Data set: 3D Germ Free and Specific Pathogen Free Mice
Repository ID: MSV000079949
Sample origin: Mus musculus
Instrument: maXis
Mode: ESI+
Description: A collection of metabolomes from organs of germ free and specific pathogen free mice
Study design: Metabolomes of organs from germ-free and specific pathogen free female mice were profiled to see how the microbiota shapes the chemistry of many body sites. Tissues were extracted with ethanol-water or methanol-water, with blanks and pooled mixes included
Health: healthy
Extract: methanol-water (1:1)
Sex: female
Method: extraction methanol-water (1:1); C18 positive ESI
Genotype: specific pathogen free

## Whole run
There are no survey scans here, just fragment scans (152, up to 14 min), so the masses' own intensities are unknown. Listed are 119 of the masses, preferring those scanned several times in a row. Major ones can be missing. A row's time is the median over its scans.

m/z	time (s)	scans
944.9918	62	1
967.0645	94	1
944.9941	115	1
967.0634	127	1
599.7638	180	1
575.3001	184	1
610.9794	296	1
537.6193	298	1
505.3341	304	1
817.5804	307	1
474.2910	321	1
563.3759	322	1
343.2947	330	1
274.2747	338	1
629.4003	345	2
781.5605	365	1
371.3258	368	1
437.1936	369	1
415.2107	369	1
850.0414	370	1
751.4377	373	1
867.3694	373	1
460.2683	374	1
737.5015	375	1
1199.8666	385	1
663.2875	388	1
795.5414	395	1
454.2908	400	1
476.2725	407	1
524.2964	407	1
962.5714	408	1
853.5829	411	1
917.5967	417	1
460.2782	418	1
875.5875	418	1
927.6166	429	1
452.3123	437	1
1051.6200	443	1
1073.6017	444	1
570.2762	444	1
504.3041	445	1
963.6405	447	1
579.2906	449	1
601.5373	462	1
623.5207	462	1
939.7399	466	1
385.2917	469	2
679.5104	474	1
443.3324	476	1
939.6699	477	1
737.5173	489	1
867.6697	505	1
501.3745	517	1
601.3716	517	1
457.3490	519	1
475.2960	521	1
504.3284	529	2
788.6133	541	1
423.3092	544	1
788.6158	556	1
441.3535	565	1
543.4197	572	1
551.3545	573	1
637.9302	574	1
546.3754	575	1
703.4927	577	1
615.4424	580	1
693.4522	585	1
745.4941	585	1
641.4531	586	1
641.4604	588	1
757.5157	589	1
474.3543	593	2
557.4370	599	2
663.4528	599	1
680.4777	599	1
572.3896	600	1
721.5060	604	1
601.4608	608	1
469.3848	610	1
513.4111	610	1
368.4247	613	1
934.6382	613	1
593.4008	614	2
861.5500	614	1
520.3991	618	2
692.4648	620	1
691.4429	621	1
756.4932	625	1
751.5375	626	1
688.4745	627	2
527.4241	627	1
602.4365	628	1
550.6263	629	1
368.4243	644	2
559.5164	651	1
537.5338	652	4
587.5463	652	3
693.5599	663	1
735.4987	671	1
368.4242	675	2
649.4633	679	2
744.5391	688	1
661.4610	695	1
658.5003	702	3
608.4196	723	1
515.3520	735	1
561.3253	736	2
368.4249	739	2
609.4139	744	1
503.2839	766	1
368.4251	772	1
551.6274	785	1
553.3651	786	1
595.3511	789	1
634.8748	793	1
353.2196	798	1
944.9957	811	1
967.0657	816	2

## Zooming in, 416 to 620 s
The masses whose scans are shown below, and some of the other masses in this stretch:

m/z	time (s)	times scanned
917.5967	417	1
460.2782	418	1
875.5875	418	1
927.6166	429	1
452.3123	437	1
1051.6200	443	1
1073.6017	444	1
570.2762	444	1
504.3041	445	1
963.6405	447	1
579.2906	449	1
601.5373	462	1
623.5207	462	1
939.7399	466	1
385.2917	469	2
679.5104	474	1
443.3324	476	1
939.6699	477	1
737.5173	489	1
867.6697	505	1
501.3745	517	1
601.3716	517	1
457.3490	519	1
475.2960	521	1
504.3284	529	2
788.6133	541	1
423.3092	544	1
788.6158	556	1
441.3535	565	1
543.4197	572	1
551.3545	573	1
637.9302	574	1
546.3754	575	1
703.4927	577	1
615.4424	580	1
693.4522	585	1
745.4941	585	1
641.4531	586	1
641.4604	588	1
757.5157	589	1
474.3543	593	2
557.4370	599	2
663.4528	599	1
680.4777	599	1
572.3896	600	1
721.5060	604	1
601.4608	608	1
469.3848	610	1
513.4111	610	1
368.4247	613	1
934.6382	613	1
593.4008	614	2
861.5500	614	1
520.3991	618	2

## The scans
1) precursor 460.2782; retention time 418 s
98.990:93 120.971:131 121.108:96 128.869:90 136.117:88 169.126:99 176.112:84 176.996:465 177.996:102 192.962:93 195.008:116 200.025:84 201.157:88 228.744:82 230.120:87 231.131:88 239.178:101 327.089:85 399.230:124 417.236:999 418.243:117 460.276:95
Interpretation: Tentatively the lipid LPE O-16:1 (C21H44NO6P, [M+Na]+). Estimated probability 0.59.
Peaks: 417.236 C19H39NaO6P+ (C2H5N lost); 460.276 C21H44NNaO6P+ (precursor)

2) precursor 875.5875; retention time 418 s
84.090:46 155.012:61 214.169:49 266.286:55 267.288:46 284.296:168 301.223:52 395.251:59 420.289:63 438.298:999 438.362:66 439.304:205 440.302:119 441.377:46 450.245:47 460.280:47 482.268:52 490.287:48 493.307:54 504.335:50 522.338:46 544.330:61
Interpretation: Elutes with scan 1, and the two masses fit one molecule, C21H44NO6P, as [M+Na]+ there and [2M+H]+ here. Tentatively the lipid LPE O-16:1 (C21H44NO6P, [2M+H]+). Another ion of the same compound would help confirm this. Estimated probability 0.52.
Peaks: 284.296 C18H38NO+; 440.302 C24H42NO6+

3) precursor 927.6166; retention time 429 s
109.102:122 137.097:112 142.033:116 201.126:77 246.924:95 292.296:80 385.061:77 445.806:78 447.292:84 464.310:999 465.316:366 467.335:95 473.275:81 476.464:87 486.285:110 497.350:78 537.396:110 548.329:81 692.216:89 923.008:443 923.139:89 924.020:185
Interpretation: Tentative composition C46H93N2O12P2+. Another ion of the same compound would help confirm this. Estimated probability 0.87.
Peaks: 109.102 C8H13+; 537.396 C27H59N2O4P2+; 548.329 C27H52NO6P2+

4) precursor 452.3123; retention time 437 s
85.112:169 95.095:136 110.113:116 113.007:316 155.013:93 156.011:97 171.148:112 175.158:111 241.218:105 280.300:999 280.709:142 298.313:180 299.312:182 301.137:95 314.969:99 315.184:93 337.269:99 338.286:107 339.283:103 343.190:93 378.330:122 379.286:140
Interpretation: Tentative composition C22H47NO6P+. This scan alone may not settle the call.

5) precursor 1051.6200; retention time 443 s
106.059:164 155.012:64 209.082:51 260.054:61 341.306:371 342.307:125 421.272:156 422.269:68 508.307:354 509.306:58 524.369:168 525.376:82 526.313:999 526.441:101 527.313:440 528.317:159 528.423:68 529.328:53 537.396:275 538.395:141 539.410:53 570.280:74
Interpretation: Tentative composition C48H97N2O18P2+. Much of the strong signal is not assigned to this ion.

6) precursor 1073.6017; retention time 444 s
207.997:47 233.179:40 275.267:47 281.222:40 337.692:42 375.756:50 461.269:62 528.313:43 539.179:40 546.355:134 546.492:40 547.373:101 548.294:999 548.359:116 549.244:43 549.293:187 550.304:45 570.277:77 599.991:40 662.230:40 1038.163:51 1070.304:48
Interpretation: Tentative composition C48H96N2NaO18P2+. This scan alone may not settle the call. Much of the strong signal is not assigned to this ion.

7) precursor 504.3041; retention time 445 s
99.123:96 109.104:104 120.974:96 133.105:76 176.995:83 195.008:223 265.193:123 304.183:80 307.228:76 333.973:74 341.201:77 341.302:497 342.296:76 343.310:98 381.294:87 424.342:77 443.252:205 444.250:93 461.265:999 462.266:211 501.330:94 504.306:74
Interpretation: Probably LPE 18:0, C23H48NO7P, as [M+Na]+. Estimated probability 0.75.
Peaks: 443.252 C21H41NaO6P+ (C2H7NO lost); 444.250 C20H40NNaO6P+ (C3H8O lost); 461.265 C21H43NaO7P+ (C2H5N lost); 504.306 C23H48NNaO7P+ (precursor)

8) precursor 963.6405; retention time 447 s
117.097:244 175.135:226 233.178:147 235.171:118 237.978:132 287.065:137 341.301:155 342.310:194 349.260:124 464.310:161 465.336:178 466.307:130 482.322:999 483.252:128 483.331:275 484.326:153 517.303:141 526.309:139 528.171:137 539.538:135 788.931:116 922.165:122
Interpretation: Comes out with scan 7, and together they fit one molecule, C23H48NO7P, as [M+Na]+ there and [2M+H]+ here. That would make the ion C46H97N2O14P2+.
Peaks: 539.538 C35H71O3+

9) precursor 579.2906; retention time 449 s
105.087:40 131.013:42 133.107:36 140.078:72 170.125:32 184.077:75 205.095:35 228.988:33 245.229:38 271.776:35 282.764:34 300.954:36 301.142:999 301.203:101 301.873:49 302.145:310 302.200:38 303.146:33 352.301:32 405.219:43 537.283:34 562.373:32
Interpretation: Tentative composition C32H44NaO8+. This scan alone may not settle the call. Estimated probability 0.80.
Peaks: 301.203 C16H29O5+; 405.219 C30H29O+

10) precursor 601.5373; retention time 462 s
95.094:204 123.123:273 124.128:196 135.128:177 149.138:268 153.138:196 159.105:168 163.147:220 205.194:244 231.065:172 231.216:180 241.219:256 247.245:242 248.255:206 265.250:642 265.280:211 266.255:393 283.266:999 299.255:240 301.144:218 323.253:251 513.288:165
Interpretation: Tentative composition C36H73O6+. Another ion of the same compound would help confirm this. Much of the strong signal is not assigned to this ion.

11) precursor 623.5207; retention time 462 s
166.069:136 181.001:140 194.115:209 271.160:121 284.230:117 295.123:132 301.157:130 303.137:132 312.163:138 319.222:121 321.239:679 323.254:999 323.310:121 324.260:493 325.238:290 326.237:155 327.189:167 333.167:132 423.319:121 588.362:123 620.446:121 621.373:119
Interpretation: The ion is C36H72NaO6+. This scan alone may not settle the call.

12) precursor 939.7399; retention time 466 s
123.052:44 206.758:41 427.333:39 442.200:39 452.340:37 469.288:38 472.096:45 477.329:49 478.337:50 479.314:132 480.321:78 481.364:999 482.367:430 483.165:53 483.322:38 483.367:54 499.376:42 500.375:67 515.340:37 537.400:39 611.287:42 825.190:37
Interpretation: Tentative composition C60H100NaO6+. Another ion of the same compound would help confirm this. Estimated probability 0.81.
Peaks: 481.364 C30H50NaO3+

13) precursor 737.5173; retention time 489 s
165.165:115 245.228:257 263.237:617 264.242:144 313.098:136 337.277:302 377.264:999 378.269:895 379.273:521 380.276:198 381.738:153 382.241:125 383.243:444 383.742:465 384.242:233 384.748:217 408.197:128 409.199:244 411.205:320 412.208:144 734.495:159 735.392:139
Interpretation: Tentative composition C39H75N2NaO7P+. Another ion of the same compound would help confirm this.

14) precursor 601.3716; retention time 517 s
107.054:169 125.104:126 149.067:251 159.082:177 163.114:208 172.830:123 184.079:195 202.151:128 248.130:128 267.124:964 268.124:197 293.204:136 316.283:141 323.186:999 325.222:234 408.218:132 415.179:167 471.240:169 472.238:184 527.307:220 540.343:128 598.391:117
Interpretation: Tentative composition C35H53O8+. This scan alone may not settle the call.

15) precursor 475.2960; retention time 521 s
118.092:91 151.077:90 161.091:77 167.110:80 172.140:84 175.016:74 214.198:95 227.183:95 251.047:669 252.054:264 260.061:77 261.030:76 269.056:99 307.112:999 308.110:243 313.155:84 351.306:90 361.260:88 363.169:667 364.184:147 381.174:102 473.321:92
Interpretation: C28H44O4P+; most likely C28H43O4P as [M+H]+. No structure assigned.

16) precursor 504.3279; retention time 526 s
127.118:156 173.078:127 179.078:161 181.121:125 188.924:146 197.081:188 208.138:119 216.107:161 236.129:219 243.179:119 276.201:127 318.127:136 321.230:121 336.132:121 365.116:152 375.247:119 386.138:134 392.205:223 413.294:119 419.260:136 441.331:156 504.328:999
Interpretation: Tentative composition C27H47NNaO6+. This scan alone may not settle the call.

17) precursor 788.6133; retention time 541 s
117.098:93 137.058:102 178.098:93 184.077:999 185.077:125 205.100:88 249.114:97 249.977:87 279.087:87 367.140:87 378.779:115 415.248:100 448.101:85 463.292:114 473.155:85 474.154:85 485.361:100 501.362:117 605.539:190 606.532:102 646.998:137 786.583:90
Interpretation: Tentative composition C44H87NO8P+.

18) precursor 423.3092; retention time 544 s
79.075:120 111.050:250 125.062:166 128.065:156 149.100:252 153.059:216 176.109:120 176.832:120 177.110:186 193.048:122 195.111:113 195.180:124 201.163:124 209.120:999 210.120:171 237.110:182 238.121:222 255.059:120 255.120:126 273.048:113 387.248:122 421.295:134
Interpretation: The ion is C25H43O5+. This scan alone may not settle the call. Much of the strong signal is not assigned to this ion.

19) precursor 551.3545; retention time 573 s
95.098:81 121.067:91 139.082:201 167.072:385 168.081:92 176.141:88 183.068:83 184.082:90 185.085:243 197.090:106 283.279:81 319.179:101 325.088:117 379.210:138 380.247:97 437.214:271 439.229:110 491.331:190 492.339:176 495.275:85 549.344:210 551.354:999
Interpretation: The ion is C29H52NaO8+. This scan alone may not settle the call.

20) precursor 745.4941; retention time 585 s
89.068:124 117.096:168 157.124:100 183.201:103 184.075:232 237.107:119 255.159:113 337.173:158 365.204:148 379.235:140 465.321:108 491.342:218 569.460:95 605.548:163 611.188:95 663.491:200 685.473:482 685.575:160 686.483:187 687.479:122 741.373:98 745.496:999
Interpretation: Precursor loses C2H4O2 to 685.473, C6H8O6 to 569.460. No confident formula. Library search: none.

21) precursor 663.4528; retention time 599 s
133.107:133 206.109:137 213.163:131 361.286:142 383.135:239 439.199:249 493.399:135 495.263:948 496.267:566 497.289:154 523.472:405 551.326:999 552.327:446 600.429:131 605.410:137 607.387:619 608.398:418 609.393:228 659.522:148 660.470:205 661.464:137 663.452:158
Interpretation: [M+H]+ of C42H63O4P; best candidate, uncertain: Tris(2,4-di-tert-butylphenyl)phosphate, CC(C)(C)c1ccc(OP(=O)(Oc2ccc(C(C)(C)C)cc2C(C)(C)C)Oc2ccc(C(C)(C)C)cc2C(C)(C)C)c(C(C)(C)C)c1.

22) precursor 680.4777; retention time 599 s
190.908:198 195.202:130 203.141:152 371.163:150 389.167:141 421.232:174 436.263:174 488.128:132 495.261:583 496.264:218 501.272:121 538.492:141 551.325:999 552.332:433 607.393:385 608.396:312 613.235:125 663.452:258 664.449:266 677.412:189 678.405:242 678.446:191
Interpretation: Elutes with scan 21, and the two masses fit one molecule, C42H63O4P, as [M+H]+ there and [M+NH4]+ here. So this ion is probably C42H67NO4P+.

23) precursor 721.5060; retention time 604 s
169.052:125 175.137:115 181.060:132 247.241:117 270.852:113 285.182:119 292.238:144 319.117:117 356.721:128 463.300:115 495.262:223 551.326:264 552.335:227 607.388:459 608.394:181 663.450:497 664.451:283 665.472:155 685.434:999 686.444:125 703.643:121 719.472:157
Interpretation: Tentative composition C44H70N2O4P+. Another ion of the same compound would help confirm this.

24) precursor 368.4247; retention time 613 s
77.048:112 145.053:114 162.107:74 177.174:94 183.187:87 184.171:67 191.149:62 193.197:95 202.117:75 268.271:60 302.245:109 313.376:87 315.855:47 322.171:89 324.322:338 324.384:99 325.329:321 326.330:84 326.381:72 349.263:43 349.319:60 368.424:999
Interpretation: Tentative composition C25H54N+. This scan alone may not settle the call.

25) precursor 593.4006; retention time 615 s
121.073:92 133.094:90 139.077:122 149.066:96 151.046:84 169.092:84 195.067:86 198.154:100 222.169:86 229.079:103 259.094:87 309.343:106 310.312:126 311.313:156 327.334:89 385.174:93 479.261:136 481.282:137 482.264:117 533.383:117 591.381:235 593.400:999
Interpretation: Tentative composition C32H58NaO8+. This scan alone may not settle the call.

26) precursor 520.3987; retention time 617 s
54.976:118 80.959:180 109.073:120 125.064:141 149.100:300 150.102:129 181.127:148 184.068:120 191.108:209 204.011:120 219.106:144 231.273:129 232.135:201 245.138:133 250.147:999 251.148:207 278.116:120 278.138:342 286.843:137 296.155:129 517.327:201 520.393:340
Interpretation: Tentative composition C31H54NO5+. This scan alone may not settle the call. Much of the strong signal is not assigned to this ion.

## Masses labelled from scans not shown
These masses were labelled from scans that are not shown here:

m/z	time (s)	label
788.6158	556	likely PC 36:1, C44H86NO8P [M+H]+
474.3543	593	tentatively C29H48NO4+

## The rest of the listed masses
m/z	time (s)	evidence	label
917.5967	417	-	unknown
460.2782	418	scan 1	tentatively LPE O-16:1, C21H44NO6P [M+Na]+
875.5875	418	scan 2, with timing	probably [2M+H]+ of the molecule that gives 460.2782 (tentatively LPE O-16:1)
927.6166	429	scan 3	tentatively C46H93N2O12P2+
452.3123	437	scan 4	tentatively C22H47NO6P+
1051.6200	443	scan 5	tentatively C48H97N2O18P2+ (the spectrum may be mixed)
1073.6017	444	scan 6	tentatively C48H96N2NaO18P2+ (the spectrum may be mixed)
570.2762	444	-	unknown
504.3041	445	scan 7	likely LPE 18:0, C23H48NO7P [M+Na]+
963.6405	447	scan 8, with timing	probably [2M+H]+ of the molecule that gives 504.3041 (likely LPE 18:0)
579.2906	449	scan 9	tentatively C32H44NaO8+
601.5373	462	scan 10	tentatively C36H73O6+ (the spectrum may be mixed)
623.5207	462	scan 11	probably C36H72NaO6+
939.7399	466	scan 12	tentatively C60H100NaO6+
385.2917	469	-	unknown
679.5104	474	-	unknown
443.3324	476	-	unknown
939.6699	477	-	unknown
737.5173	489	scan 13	tentatively C39H75N2NaO7P+
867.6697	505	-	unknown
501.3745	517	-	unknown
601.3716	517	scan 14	tentatively C35H53O8+
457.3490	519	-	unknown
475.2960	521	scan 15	probably C28H43O4P [M+H]+
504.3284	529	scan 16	tentatively C27H47NNaO6+
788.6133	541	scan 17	tentatively C44H87NO8P+
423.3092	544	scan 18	probably C25H43O5+ (the spectrum may be mixed)
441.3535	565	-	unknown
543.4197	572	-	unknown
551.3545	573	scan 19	probably C29H52NaO8+
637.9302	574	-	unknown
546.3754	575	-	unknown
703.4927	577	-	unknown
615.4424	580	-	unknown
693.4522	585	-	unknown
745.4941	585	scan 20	unknown
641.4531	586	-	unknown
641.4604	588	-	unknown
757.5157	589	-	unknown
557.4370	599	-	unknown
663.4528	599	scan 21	tentatively Tris(2,4-di-tert-butylphenyl)phosphate, C42H63O4P [M+H]+, usually a lab contaminant
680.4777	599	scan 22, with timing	probably [M+NH4]+ of the molecule that gives 663.4528 (tentatively Tris(2,4-di-tert-butylphenyl)phosphate), usually a lab contaminant
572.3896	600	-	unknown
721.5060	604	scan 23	tentatively C44H70N2O4P+
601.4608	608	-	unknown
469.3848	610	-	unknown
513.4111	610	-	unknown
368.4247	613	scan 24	tentatively C25H54N+
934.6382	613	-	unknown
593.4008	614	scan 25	tentatively C32H58NaO8+
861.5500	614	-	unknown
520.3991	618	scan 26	tentatively C31H54NO5+ (the spectrum may be mixed)

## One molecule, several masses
- At 418 s, 2 masses probably come from one molecule, tentatively LPE O-16:1 (C21H44NO6P): 460.2782 [M+Na]+ and 875.5875 [2M+H]+.
- At 445 s, 2 masses probably come from one molecule, likely LPE 18:0 (C23H48NO7P): 504.3041 [M+Na]+ and 963.6405 [2M+H]+.
- At 599 s, 2 masses probably come from one molecule, tentatively Tris(2,4-di-tert-butylphenyl)phosphate (C42H63O4P), usually a lab contaminant: 663.4528 [M+H]+ and 680.4777 [M+NH4]+.